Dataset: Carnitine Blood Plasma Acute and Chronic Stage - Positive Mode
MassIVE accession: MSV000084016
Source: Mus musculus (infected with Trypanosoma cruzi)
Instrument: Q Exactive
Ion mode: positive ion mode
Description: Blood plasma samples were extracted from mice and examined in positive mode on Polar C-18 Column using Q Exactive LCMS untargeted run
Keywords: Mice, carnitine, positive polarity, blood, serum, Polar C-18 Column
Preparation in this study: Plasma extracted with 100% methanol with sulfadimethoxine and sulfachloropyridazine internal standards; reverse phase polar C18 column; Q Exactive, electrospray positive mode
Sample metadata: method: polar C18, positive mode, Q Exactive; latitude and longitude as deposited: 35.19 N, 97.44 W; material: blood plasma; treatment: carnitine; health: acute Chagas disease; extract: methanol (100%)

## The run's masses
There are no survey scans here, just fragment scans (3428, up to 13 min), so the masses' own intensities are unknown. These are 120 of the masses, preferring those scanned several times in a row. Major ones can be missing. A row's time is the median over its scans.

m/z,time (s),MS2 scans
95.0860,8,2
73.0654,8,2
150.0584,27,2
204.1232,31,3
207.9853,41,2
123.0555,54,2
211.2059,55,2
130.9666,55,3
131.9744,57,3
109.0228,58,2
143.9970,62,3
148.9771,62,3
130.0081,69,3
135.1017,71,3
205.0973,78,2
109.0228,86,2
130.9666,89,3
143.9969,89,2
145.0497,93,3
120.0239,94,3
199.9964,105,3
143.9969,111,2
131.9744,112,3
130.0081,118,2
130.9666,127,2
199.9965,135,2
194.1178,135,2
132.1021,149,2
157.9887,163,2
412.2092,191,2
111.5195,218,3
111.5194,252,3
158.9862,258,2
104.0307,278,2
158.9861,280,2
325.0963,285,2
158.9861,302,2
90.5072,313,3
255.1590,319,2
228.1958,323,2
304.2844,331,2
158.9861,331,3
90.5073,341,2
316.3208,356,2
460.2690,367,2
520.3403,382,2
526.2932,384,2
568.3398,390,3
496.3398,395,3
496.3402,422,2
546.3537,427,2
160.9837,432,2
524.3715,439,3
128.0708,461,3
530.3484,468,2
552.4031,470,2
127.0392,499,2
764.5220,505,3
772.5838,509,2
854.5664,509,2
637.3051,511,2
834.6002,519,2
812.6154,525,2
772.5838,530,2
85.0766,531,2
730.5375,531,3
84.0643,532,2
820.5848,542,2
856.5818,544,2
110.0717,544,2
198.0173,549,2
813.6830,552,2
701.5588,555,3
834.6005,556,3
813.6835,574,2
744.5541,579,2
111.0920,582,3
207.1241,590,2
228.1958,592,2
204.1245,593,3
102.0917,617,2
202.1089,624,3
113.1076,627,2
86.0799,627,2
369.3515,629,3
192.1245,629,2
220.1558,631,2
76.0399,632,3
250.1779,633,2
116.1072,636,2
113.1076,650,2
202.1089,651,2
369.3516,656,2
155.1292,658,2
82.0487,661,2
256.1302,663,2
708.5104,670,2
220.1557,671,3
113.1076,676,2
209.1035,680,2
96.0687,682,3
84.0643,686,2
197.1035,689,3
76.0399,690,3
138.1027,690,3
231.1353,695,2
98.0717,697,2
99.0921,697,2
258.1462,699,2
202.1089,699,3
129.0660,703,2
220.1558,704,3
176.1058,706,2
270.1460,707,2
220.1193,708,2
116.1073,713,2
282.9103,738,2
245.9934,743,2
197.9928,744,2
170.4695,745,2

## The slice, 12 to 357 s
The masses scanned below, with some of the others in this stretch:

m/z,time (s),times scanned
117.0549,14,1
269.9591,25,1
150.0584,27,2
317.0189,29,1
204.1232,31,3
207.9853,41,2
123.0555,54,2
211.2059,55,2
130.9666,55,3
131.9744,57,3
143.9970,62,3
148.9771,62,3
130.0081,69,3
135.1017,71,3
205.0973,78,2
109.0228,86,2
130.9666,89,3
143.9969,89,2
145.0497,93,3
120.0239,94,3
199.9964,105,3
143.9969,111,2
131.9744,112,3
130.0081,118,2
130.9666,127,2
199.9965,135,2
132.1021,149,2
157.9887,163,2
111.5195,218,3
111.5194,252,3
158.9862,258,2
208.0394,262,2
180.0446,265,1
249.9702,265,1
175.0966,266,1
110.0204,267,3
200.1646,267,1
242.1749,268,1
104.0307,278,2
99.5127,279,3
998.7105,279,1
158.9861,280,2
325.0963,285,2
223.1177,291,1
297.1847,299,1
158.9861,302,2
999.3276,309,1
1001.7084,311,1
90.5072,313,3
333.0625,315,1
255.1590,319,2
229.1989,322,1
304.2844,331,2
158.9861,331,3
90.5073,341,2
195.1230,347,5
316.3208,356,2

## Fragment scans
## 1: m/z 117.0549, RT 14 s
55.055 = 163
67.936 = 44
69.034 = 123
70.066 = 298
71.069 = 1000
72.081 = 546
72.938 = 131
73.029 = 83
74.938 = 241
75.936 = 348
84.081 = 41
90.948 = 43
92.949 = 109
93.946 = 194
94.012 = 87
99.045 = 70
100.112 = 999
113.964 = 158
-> Low-mass fragments fit 99.045 C5H7O2+, 73.029 C3H5O2+, 69.034 C4H5O+, 55.055 C4H7+.

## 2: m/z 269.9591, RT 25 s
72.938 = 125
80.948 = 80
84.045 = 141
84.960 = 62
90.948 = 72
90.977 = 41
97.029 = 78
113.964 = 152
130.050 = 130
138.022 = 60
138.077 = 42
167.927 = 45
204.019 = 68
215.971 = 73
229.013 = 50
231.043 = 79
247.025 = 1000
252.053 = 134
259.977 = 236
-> Unassigned.

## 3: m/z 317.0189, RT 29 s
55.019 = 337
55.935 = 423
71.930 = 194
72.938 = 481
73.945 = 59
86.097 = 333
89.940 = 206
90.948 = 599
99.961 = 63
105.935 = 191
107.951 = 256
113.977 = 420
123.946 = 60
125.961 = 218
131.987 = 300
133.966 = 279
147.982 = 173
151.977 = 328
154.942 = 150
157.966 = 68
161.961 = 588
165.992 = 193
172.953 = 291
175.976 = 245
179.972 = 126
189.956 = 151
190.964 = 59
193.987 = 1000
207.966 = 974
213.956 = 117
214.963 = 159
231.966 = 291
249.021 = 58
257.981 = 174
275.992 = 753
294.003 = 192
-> Likely inorganic or metal-containing ion.

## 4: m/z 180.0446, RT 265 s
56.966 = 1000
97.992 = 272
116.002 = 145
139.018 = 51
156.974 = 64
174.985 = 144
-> Reads as calcium adduct ion (CaC6H10N3O+).

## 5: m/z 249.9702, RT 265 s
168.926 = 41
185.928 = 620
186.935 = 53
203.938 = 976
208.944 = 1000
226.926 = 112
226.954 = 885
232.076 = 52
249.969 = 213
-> Likely inorganic or metal-containing ion.

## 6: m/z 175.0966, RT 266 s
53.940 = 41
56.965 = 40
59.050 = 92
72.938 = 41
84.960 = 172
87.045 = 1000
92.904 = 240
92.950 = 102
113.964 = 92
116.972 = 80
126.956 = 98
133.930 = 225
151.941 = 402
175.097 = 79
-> Ion formula probably C8H15O4+. Some main peaks are unassigned, so the spectrum may be mixed.

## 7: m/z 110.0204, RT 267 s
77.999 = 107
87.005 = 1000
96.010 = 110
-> Likely inorganic or metal-containing ion. This scan alone may not settle the call.

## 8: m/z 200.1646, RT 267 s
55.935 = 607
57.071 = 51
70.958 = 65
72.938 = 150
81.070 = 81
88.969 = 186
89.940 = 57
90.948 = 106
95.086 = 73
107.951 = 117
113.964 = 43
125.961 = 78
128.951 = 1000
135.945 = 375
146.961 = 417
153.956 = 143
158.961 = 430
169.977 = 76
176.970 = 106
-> Ion formula probably C11H22NO2+. This spectrum alone may not be enough to confirm it. Some main peaks are unassigned, so the spectrum may be mixed.

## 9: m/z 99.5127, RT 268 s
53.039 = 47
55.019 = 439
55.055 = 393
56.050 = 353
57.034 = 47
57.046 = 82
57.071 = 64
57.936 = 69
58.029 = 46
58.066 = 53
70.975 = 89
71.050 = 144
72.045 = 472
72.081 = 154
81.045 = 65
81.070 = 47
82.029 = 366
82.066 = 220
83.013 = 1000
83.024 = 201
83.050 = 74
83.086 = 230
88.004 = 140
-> Unknown.

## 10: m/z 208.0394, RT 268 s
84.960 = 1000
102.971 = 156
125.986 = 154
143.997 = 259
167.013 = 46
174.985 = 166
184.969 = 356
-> Reads as calcium adduct ion (CaC7H10N3O2+).

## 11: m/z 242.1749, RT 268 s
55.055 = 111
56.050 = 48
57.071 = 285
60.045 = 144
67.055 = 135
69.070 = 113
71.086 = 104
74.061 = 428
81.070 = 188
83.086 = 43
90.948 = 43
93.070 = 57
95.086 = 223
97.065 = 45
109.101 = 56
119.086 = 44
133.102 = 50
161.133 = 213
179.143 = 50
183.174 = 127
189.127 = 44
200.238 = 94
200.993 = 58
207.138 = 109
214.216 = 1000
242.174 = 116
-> Ion formula probably C13H24NO3+. This spectrum alone may not be enough to confirm it.
Fragment ions: 242.174: precursor; 207.138: C13H19O2+; 189.127: C13H17O+; 183.174: C12H23O+; 179.143: C12H19O+; 161.133: C12H17+; 133.102: C10H13+; 119.086: C9H11+; 109.101: C8H13+; 97.065: C6H9O+; 95.086: C7H11+; 93.070: C7H9+; 83.086: C6H11+; 81.070: C6H9+; 74.061: C3H8NO+; 71.086: C5H11+; 69.070: C5H9+; 67.055: C5H7+; 60.045: C2H6NO+; 57.071: C4H9+; 56.050: C3H6N+; 55.055: C4H7+

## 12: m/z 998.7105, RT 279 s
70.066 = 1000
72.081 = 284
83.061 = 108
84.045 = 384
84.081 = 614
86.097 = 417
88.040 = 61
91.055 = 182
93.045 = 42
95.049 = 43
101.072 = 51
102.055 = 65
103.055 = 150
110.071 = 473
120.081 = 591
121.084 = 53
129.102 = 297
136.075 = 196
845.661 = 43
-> Low-mass fragments fit 129.102 C6H13N2O+, 120.081 C8H10N+, 110.071 C5H8N3+, 103.055 C8H7+, 102.055 C4H8NO2+, 101.072 C4H9N2O+, 91.055 C7H7+, 88.040 C3H6NO2+, 86.097 C5H12N+, 84.081 C5H10N+, 84.045 C4H6NO+, 83.061 C4H7N2+, 72.081 C4H10N+, 70.066 C4H8N+.

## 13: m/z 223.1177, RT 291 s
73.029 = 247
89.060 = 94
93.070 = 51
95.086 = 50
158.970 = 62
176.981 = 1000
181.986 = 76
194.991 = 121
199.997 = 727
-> The ion is C9H19O6+. Some main peaks are unassigned, so the spectrum may be mixed.

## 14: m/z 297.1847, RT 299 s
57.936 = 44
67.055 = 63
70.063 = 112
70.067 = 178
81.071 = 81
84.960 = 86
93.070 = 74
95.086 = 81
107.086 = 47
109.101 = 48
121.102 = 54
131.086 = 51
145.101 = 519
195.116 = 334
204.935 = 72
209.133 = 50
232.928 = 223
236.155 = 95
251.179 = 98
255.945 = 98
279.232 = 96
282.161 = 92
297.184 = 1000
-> Losses from the precursor: CH2O2 to 251.179. Low-mass fragments fit 145.101 C11H13+, 131.086 C10H11+, 121.102 C9H13+, 109.101 C8H13+, 107.086 C8H11+, 95.086 C7H11+, 93.070 C7H9+, 81.071 C6H9+, 67.055 C5H7+.

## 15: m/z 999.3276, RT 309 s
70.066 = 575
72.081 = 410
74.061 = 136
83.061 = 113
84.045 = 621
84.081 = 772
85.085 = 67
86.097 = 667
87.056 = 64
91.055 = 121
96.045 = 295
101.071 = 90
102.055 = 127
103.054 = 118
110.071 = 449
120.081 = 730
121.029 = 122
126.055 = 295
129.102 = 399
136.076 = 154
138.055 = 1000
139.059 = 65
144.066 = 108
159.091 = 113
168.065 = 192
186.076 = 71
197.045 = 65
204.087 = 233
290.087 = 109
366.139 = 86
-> Low-mass fragments fit 144.066 C6H10NO3+, 120.081 C8H10N+, 110.071 C5H8N3+, 103.054 C8H7+, 102.055 C4H8NO2+, 101.071 C4H9N2O+, 96.045 C5H6NO+, 91.055 C7H7+, 87.056 C3H7N2O+, 86.097 C5H12N+, 84.081 C5H10N+, 84.045 C4H6NO+, 83.061 C4H7N2+, 74.061 C3H8NO+, 72.081 C4H10N+, 70.066 C4H8N+.

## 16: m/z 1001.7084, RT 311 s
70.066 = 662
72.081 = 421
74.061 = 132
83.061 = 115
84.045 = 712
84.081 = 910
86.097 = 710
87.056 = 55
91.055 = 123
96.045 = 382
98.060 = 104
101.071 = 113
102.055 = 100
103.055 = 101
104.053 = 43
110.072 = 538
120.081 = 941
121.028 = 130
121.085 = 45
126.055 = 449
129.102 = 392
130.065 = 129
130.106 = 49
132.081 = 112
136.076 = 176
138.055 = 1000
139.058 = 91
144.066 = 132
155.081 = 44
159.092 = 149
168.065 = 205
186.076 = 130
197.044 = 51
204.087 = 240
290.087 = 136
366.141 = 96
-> Low-mass fragments fit 159.092 C10H11N2+, 144.066 C6H10NO3+, 136.076 C8H10NO+, 132.081 C9H10N+, 130.065 C9H8N+, 120.081 C8H10N+, 110.072 C5H8N3+, 103.055 C8H7+, 102.055 C4H8NO2+, 101.071 C4H9N2O+, 98.060 C5H8NO+, 96.045 C5H6NO+, 91.055 C7H7+, 87.056 C3H7N2O+, 86.097 C5H12N+, 84.081 C5H10N+, 84.045 C4H6NO+, 83.061 C4H7N2+, 74.061 C3H8NO+, 72.081 C4H10N+, 70.066 C4H8N+.

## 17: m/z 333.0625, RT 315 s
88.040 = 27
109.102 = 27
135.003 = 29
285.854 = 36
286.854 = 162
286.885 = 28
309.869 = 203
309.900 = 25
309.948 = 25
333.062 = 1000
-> Likely inorganic or metal-containing ion.

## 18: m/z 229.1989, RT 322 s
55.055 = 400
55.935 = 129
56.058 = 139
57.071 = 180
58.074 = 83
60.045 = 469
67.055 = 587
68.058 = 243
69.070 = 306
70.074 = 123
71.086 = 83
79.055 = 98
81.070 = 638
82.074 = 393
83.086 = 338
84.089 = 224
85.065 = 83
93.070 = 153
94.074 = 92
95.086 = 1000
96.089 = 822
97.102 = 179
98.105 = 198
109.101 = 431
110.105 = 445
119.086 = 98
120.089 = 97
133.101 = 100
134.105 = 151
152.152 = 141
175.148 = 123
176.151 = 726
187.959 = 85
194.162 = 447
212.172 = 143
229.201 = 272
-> The ion is C13H26NO2+. The selected precursor is its M+1 isotope peak.

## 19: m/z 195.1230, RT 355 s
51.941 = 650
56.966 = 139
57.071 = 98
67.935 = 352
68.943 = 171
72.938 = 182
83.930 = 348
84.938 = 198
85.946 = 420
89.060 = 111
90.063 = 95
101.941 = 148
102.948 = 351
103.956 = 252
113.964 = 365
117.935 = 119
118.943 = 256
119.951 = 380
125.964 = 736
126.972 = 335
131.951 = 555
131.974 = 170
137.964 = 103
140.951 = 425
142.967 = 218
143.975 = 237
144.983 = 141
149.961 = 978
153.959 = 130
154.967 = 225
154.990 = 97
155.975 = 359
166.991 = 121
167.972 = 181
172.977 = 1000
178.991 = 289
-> Likely inorganic or metal-containing ion.

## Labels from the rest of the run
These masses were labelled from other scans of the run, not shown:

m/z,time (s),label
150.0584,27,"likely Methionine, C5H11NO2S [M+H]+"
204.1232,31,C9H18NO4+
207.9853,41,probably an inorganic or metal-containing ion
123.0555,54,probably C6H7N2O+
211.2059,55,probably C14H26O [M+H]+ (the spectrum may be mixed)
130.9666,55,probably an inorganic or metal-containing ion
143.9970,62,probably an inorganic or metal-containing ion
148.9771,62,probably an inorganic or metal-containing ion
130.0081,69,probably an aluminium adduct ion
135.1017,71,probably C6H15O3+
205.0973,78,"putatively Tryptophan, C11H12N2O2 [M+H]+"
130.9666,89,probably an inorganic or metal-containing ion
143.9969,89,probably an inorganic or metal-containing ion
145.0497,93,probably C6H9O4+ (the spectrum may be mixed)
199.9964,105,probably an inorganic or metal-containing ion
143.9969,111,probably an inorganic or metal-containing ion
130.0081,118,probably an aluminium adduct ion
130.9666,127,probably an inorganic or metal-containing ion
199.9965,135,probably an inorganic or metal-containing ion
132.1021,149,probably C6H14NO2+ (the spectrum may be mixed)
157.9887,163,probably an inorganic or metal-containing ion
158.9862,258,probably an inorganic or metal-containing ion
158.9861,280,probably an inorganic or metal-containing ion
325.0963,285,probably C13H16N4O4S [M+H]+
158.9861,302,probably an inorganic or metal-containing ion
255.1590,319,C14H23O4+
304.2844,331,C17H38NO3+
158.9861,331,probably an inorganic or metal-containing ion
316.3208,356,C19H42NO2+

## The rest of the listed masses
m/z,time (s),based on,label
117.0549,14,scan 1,unassigned
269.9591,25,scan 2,unassigned
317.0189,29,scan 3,probably an inorganic or metal-containing ion
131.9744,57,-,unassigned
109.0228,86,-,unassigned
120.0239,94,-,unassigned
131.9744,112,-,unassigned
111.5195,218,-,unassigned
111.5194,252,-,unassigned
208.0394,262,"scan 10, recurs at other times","probably a calcium adduct ion (perhaps background, or a peak's tail)"
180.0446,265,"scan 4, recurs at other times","probably a calcium adduct ion (perhaps background, or a peak's tail)"
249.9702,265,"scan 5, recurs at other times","probably an inorganic or metal-containing ion (perhaps background, or a peak's tail)"
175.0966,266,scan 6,tentatively C8H15O4+ (the spectrum may be mixed)
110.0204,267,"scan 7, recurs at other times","probably an inorganic or metal-containing ion (perhaps background, or a peak's tail)"
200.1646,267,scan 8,tentatively C11H22NO2+ (the spectrum may be mixed)
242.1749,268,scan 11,tentatively C13H24NO3+
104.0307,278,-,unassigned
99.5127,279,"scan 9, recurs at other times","unassigned (perhaps background, or a peak's tail)"
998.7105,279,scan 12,unassigned
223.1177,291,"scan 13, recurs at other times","probably C9H19O6+ (the spectrum may be mixed) (perhaps background, or a peak's tail)"
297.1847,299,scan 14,unassigned
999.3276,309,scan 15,unassigned
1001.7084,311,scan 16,unassigned
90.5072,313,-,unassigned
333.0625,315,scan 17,probably an inorganic or metal-containing ion
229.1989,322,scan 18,perhaps an isotope peak of C13H26NO2+
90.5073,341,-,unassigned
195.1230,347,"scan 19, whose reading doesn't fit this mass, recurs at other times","unassigned (perhaps background, or a peak's tail)"